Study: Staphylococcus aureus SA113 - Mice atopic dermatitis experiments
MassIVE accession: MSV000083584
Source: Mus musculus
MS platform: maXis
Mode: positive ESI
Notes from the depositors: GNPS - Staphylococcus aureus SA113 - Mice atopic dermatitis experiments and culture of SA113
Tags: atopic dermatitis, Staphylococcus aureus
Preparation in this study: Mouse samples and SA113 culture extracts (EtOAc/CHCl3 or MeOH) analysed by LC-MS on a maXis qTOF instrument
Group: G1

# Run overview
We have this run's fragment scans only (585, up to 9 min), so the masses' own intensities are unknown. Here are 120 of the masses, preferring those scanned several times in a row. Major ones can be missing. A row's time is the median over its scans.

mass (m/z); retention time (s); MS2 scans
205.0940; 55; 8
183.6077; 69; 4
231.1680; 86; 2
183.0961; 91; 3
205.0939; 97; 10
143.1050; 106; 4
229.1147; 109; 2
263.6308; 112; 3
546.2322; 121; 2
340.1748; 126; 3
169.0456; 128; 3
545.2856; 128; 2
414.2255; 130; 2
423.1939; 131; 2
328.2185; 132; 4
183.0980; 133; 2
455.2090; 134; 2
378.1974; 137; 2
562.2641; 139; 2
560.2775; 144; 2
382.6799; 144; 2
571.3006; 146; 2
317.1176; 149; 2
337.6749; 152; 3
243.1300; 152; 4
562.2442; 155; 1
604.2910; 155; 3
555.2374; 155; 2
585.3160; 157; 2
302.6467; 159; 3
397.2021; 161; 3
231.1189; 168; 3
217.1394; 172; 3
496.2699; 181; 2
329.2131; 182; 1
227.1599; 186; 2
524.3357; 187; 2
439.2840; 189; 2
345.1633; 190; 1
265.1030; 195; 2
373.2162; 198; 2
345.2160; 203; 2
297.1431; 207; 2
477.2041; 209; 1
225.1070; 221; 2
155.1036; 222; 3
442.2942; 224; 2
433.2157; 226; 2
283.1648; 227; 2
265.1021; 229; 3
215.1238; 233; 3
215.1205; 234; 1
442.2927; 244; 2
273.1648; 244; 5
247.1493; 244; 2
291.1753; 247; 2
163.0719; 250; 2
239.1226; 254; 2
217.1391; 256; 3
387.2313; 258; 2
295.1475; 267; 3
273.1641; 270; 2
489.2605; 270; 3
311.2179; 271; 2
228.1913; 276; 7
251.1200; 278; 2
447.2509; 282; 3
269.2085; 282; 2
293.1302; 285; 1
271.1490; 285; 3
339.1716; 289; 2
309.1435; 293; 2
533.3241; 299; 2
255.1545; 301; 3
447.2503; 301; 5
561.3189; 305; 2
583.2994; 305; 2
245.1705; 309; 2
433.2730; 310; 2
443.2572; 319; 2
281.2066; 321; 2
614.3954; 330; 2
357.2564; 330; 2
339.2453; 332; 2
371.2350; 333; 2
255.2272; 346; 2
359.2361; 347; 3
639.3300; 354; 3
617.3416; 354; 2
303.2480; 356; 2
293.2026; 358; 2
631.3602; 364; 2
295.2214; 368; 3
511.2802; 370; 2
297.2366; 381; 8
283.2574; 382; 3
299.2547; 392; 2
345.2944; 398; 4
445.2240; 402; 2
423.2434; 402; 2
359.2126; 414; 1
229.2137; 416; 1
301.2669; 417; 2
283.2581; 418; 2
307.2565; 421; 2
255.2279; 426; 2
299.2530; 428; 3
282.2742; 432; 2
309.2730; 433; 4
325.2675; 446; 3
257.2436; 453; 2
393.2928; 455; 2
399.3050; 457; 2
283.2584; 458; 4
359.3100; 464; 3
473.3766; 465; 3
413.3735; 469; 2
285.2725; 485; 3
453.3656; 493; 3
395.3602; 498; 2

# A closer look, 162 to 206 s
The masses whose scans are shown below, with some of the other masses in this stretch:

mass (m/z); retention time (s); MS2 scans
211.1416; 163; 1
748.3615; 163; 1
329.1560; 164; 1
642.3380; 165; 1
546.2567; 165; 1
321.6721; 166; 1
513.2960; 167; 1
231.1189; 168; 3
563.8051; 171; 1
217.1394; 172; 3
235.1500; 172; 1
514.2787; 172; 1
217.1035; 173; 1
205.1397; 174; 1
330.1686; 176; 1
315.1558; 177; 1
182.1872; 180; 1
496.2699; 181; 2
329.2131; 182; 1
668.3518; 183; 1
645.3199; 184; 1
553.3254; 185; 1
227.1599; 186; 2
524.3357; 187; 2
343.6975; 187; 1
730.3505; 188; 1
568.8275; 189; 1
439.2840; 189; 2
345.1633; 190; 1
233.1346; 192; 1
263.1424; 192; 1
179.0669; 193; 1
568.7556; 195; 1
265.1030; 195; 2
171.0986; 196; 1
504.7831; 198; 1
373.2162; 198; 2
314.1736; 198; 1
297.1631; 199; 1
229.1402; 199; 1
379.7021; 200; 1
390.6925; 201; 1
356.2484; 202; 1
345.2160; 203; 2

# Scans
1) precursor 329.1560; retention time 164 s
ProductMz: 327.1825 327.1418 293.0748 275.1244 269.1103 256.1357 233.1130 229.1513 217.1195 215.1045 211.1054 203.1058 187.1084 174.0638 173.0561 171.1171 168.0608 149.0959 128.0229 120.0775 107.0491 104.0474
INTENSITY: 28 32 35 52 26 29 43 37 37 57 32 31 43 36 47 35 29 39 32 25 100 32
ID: Neutral losses: C6H12O6 to 149.0959.

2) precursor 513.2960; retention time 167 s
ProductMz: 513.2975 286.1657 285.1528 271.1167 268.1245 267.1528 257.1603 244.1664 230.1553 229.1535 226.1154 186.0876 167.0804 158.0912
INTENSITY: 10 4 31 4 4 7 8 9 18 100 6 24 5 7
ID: Best ion formula, uncertain: C23H41N6O7+. (p = 0.73).
Peak assignments:
186.0876 C7H12N3O3+
226.1154 C5H16N5O5+
244.1664 C11H22N3O3+
257.1603 C11H21N4O3+
268.1245 C7H18N5O6+
285.1528 C7H21N6O6+
286.1657 C14H24NO5+

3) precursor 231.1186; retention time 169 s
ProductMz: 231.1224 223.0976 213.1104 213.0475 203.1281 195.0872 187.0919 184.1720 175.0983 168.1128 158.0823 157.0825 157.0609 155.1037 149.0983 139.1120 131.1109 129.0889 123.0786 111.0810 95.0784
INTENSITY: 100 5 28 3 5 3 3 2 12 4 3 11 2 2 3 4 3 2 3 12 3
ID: Formula candidates: C9H20NaO5+ 0.08. Neutral losses: H2O to 213.1104.

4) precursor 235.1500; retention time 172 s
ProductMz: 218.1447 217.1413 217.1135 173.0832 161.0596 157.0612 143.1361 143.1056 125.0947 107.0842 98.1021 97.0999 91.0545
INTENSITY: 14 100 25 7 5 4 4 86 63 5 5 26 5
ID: Best ion formula, uncertain: C11H23O5+. This scan alone may not settle the call. (p = 0.71).
Peak assignments:
91.0545 C7H7+
97.0999 C7H13+
107.0842 C8H11+
125.0947 C8H13O+
143.1056 C8H15O2+ (loss of C3H8O3)

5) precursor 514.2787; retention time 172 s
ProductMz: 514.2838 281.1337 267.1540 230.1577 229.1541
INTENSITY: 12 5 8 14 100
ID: Ion formula C23H40N5O8+; adduct and structure open. (p = 0.99).
Peak assignments:
229.1541 C11H21N2O3+
267.1540 C10H23N2O6+
514.2838 C23H40N5O8+ (precursor)

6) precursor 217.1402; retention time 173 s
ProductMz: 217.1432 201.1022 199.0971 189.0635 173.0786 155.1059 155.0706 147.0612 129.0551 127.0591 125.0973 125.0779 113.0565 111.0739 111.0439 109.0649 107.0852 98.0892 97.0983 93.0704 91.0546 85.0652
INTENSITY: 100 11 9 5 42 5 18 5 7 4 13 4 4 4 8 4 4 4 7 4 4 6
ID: Best ion formula, uncertain: C11H21O4+. The call may need more than this one scan.

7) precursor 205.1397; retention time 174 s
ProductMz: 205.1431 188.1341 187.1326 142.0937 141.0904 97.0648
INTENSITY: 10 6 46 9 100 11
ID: Ion C10H21O4+, likely [M+H]+ of C10H20O4; structure open. (p = 0.98).
Peak assignments:
97.0648 C6H9O+
141.0904 C8H13O2+
187.1326 C10H19O3+ (loss of H2O)
205.1431 C10H21O4+ (precursor)

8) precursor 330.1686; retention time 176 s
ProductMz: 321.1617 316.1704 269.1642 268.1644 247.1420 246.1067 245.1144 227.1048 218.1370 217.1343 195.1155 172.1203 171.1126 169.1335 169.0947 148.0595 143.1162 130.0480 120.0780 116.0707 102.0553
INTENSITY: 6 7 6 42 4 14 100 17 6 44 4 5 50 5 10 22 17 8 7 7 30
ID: Low-mass fragments fit 116.0707 C5H10NO2+, 102.0553 C4H8NO2+.

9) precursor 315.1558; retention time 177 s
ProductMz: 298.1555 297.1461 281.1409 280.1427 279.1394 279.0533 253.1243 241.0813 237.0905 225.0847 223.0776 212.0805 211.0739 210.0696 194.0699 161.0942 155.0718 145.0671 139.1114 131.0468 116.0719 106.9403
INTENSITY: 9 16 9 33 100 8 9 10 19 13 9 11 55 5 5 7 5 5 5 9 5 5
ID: Neutral losses: H2O to 297.1461, 2 H2O to 279.1394. Low-mass fragments fit 116.0719 C5H10NO2+.

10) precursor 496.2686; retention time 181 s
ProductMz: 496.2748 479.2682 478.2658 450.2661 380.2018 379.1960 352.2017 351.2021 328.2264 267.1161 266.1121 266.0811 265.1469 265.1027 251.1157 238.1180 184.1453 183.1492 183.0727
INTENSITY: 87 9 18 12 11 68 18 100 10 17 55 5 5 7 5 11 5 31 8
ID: Ion C23H38N5O7+, likely [M+H]+ of C23H37N5O7; structure open. (p = 0.94). Likely class: Polypeptides.
Ranked candidates for C23H37N5O7 [M+H]+:
0.15 CCC(C)C(NC(=O)C1CCCN1C(=O)CNC(=O)C1CCC(=O)N1)C(=O)NC(C(=O)O)C(C)C (in silico)
0.04 CC(C)CC(NC(=O)C1CCCN1C(=O)CNC(=O)C1CCC(=O)N1)C(=O)NC(C(=O)O)C(C)C (in silico)
0.81 not listed
Peak assignments:
183.1492 C10H19N2O+
184.1453 C9H18N3O+
238.1180 C11H16N3O3+
265.1469 C16H17N4+
266.0811 C16H12NO3+
351.2021 C17H27N4O4+
379.1960 C18H27N4O5+
478.2658 C23H36N5O6+ (loss of H2O)
496.2748 C23H38N5O7+ (precursor)

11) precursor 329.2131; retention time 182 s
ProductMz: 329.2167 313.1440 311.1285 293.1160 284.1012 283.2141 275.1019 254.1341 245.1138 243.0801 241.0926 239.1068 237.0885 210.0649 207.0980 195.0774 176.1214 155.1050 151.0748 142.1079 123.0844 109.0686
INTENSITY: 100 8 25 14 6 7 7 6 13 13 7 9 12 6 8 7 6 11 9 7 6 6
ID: Not annotated.

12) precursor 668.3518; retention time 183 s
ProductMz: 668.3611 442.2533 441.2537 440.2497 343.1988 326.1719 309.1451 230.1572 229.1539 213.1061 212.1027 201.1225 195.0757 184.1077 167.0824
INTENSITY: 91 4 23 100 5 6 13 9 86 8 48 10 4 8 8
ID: Ion C30H50N7O10+, likely [M+H]+ of C30H49N7O10; structure open. (p = 0.99). Likely class: Peptidomimetics.
Peak assignments:
167.0824 C8H11N2O2+
184.1077 C8H14N3O2+
195.0757 C9H11N2O3+
212.1027 C9H14N3O3+
229.1539 C11H21N2O3+
668.3611 C30H50N7O10+ (precursor)

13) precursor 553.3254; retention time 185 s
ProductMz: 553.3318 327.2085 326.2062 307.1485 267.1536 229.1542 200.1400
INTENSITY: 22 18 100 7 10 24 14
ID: Ion C26H45N6O7+, likely [M+H]+ of C26H44N6O7; structure open. (p = 0.95). Likely class: Polypeptides.
Peak assignments:
200.1400 C9H18N3O2+
229.1542 C11H21N2O3+
267.1536 C10H23N2O6+
307.1485 C12H23N2O7+
553.3318 C26H45N6O7+ (precursor)

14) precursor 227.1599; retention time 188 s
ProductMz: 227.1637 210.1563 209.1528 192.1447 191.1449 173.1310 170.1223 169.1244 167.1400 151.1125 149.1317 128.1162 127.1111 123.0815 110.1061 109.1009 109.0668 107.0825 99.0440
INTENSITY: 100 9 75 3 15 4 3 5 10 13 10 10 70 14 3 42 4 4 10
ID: Ion C13H23O3+, likely [M+H]+ of C13H22O3; structure open. (p = 0.95).
Peak assignments:
99.0440 C5H7O2+
109.1009 C8H13+
123.0815 C8H11O+
127.1111 C8H15O+
149.1317 C11H17+ (loss of C2H6O3)
151.1125 C10H15O+ (loss of C3H8O2)
169.1244 C10H17O2+ (loss of C3H6O)
191.1449 C13H19O+ (loss of 2 H2O)
209.1528 C13H21O2+ (loss of H2O)
227.1637 C13H23O3+ (precursor)

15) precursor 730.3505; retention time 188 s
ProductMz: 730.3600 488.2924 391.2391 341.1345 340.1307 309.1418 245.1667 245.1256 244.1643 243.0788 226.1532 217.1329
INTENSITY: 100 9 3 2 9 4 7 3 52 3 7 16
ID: Ion C35H52N7O8S+, likely [M+H]+ of C35H51N7O8S; structure open. (p = 0.93).
Ranked candidates for C35H51N7O8S [M+H]+:
0.23 CSCCC(NC(=O)C1CCC(=O)N1)C(=O)N1CCCC1C(=O)NC(Cc1ccccc1)C(=O)N1CCCC1C(=O)NC(CCCCN)C(=O)O (in silico)
0.77 not listed
Peak assignments:
217.1329 C13H17N2O+
245.1256 C9H17N4O4+
730.3600 C35H52N7O8S+ (precursor)

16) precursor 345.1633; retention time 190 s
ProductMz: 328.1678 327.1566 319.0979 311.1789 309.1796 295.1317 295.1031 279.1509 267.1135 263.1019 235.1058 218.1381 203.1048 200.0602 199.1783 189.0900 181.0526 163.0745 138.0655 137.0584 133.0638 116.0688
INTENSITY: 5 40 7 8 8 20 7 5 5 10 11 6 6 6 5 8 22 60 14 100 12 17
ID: Neutral losses: H2O to 327.1566.

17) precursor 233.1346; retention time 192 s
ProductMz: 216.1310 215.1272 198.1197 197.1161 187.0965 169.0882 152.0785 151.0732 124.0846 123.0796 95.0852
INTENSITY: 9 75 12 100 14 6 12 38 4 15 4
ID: Ion C11H21O5+, likely [M+H]+ of C11H20O5; structure open. (p = 0.80).
Peak assignments:
95.0852 C7H11+
123.0796 C8H11O+
187.0965 C9H15O4+ (loss of C2H6O)
197.1161 C11H17O3+ (loss of 2 H2O)
215.1272 C11H19O4+ (loss of H2O)

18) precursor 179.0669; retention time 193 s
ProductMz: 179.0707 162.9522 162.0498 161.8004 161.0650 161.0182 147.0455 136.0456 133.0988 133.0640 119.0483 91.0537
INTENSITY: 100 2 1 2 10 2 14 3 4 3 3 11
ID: Neutral losses: CH2O2 to 133.0640, C2H4O2 to 119.0483.

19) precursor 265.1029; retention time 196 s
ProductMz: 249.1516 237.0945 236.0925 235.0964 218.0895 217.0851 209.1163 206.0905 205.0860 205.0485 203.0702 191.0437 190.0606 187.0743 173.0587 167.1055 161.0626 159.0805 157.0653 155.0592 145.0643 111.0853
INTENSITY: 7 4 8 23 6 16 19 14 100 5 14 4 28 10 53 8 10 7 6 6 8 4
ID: Ion formula C14H17O5+; adduct and structure open. (p = 0.99).
Peak assignments:
145.0643 C10H9O+
157.0653 C11H9O+
159.0805 C11H11O+
167.1055 C10H15O2+ (loss of C4H2O3)
173.0587 C11H9O2+ (loss of C3H8O3)
187.0743 C12H11O2+ (loss of C2H6O3)
203.0702 C12H11O3+ (loss of C2H6O2)
205.0485 C11H9O4+ (loss of C3H8O)
205.0860 C12H13O3+ (loss of C2H4O2)
209.1163 C12H17O3+ (loss of C2O2)
217.0851 C13H13O3+ (loss of CH4O2)
235.0964 C13H15O4+ (loss of CH2O)

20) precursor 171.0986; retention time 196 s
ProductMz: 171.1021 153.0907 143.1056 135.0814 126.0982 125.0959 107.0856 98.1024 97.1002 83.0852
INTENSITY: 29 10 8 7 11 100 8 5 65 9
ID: Best ion formula, uncertain: C9H15O3+. This ion alone may not settle the call. (p = 0.80).
Peak assignments:
83.0852 C6H11+ (loss of C3H4O3)
97.1002 C7H13+ (loss of C2H2O3)
107.0856 C8H11+ (loss of CH2O2 + H2O)
125.0959 C8H13O+ (loss of CH2O2)
135.0814 C9H11O+ (loss of 2 H2O)
143.1056 C8H15O2+ (loss of CO)
153.0907 C9H13O2+ (loss of H2O)
171.1021 C9H15O3+ (precursor)

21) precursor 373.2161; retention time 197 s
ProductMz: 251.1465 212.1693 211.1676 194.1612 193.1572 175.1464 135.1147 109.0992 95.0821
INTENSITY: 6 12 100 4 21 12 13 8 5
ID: Neutral losses: C6H10O5 to 211.1676, C6H12O6 to 193.1572.

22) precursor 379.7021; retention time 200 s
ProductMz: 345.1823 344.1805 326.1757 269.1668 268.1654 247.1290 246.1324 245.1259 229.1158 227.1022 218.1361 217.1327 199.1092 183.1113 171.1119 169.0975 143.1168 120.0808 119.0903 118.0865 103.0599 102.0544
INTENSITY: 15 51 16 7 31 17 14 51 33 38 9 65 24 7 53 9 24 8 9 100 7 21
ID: Low-mass fragments fit 118.0865 C5H12NO2+, 102.0544 C4H8NO2+.

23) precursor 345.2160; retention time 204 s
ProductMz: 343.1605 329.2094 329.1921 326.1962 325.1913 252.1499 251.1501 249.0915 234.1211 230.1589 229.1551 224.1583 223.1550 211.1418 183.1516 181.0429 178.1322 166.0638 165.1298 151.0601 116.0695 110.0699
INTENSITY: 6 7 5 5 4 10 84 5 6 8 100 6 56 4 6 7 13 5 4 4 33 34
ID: Formula candidates: C20H29N2O3+ 0.11. Low-mass fragments fit 116.0695 C5H10NO2+.

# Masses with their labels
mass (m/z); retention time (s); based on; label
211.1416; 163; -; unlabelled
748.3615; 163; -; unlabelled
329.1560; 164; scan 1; unlabelled
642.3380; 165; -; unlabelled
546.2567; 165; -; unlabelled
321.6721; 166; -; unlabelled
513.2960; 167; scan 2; tentatively C23H41N6O7+
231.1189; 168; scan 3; unlabelled
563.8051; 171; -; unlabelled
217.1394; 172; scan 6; tentatively C11H21O4+
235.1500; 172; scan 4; tentatively C11H23O5+
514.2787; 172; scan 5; C23H40N5O8+
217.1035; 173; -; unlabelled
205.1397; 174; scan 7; probably C10H20O4 [M+H]+
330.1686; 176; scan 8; unlabelled
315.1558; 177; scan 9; unlabelled
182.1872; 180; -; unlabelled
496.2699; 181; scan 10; probably C23H37N5O7 [M+H]+
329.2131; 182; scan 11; unlabelled
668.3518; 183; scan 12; probably C30H49N7O10 [M+H]+
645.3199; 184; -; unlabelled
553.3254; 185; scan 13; probably C26H44N6O7 [M+H]+
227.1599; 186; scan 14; probably C13H22O3 [M+H]+
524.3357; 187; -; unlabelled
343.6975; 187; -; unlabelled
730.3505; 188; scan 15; probably C35H51N7O8S [M+H]+
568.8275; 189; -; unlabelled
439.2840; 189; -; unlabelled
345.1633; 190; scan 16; unlabelled
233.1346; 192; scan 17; probably C11H20O5 [M+H]+
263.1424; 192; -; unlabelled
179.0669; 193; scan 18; unlabelled
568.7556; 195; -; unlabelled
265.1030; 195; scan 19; C14H17O5+
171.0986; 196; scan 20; tentatively C9H15O3+
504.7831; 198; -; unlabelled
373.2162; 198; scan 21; unlabelled
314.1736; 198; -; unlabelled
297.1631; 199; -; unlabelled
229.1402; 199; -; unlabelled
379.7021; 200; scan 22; unlabelled
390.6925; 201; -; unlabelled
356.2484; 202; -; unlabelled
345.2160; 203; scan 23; unlabelled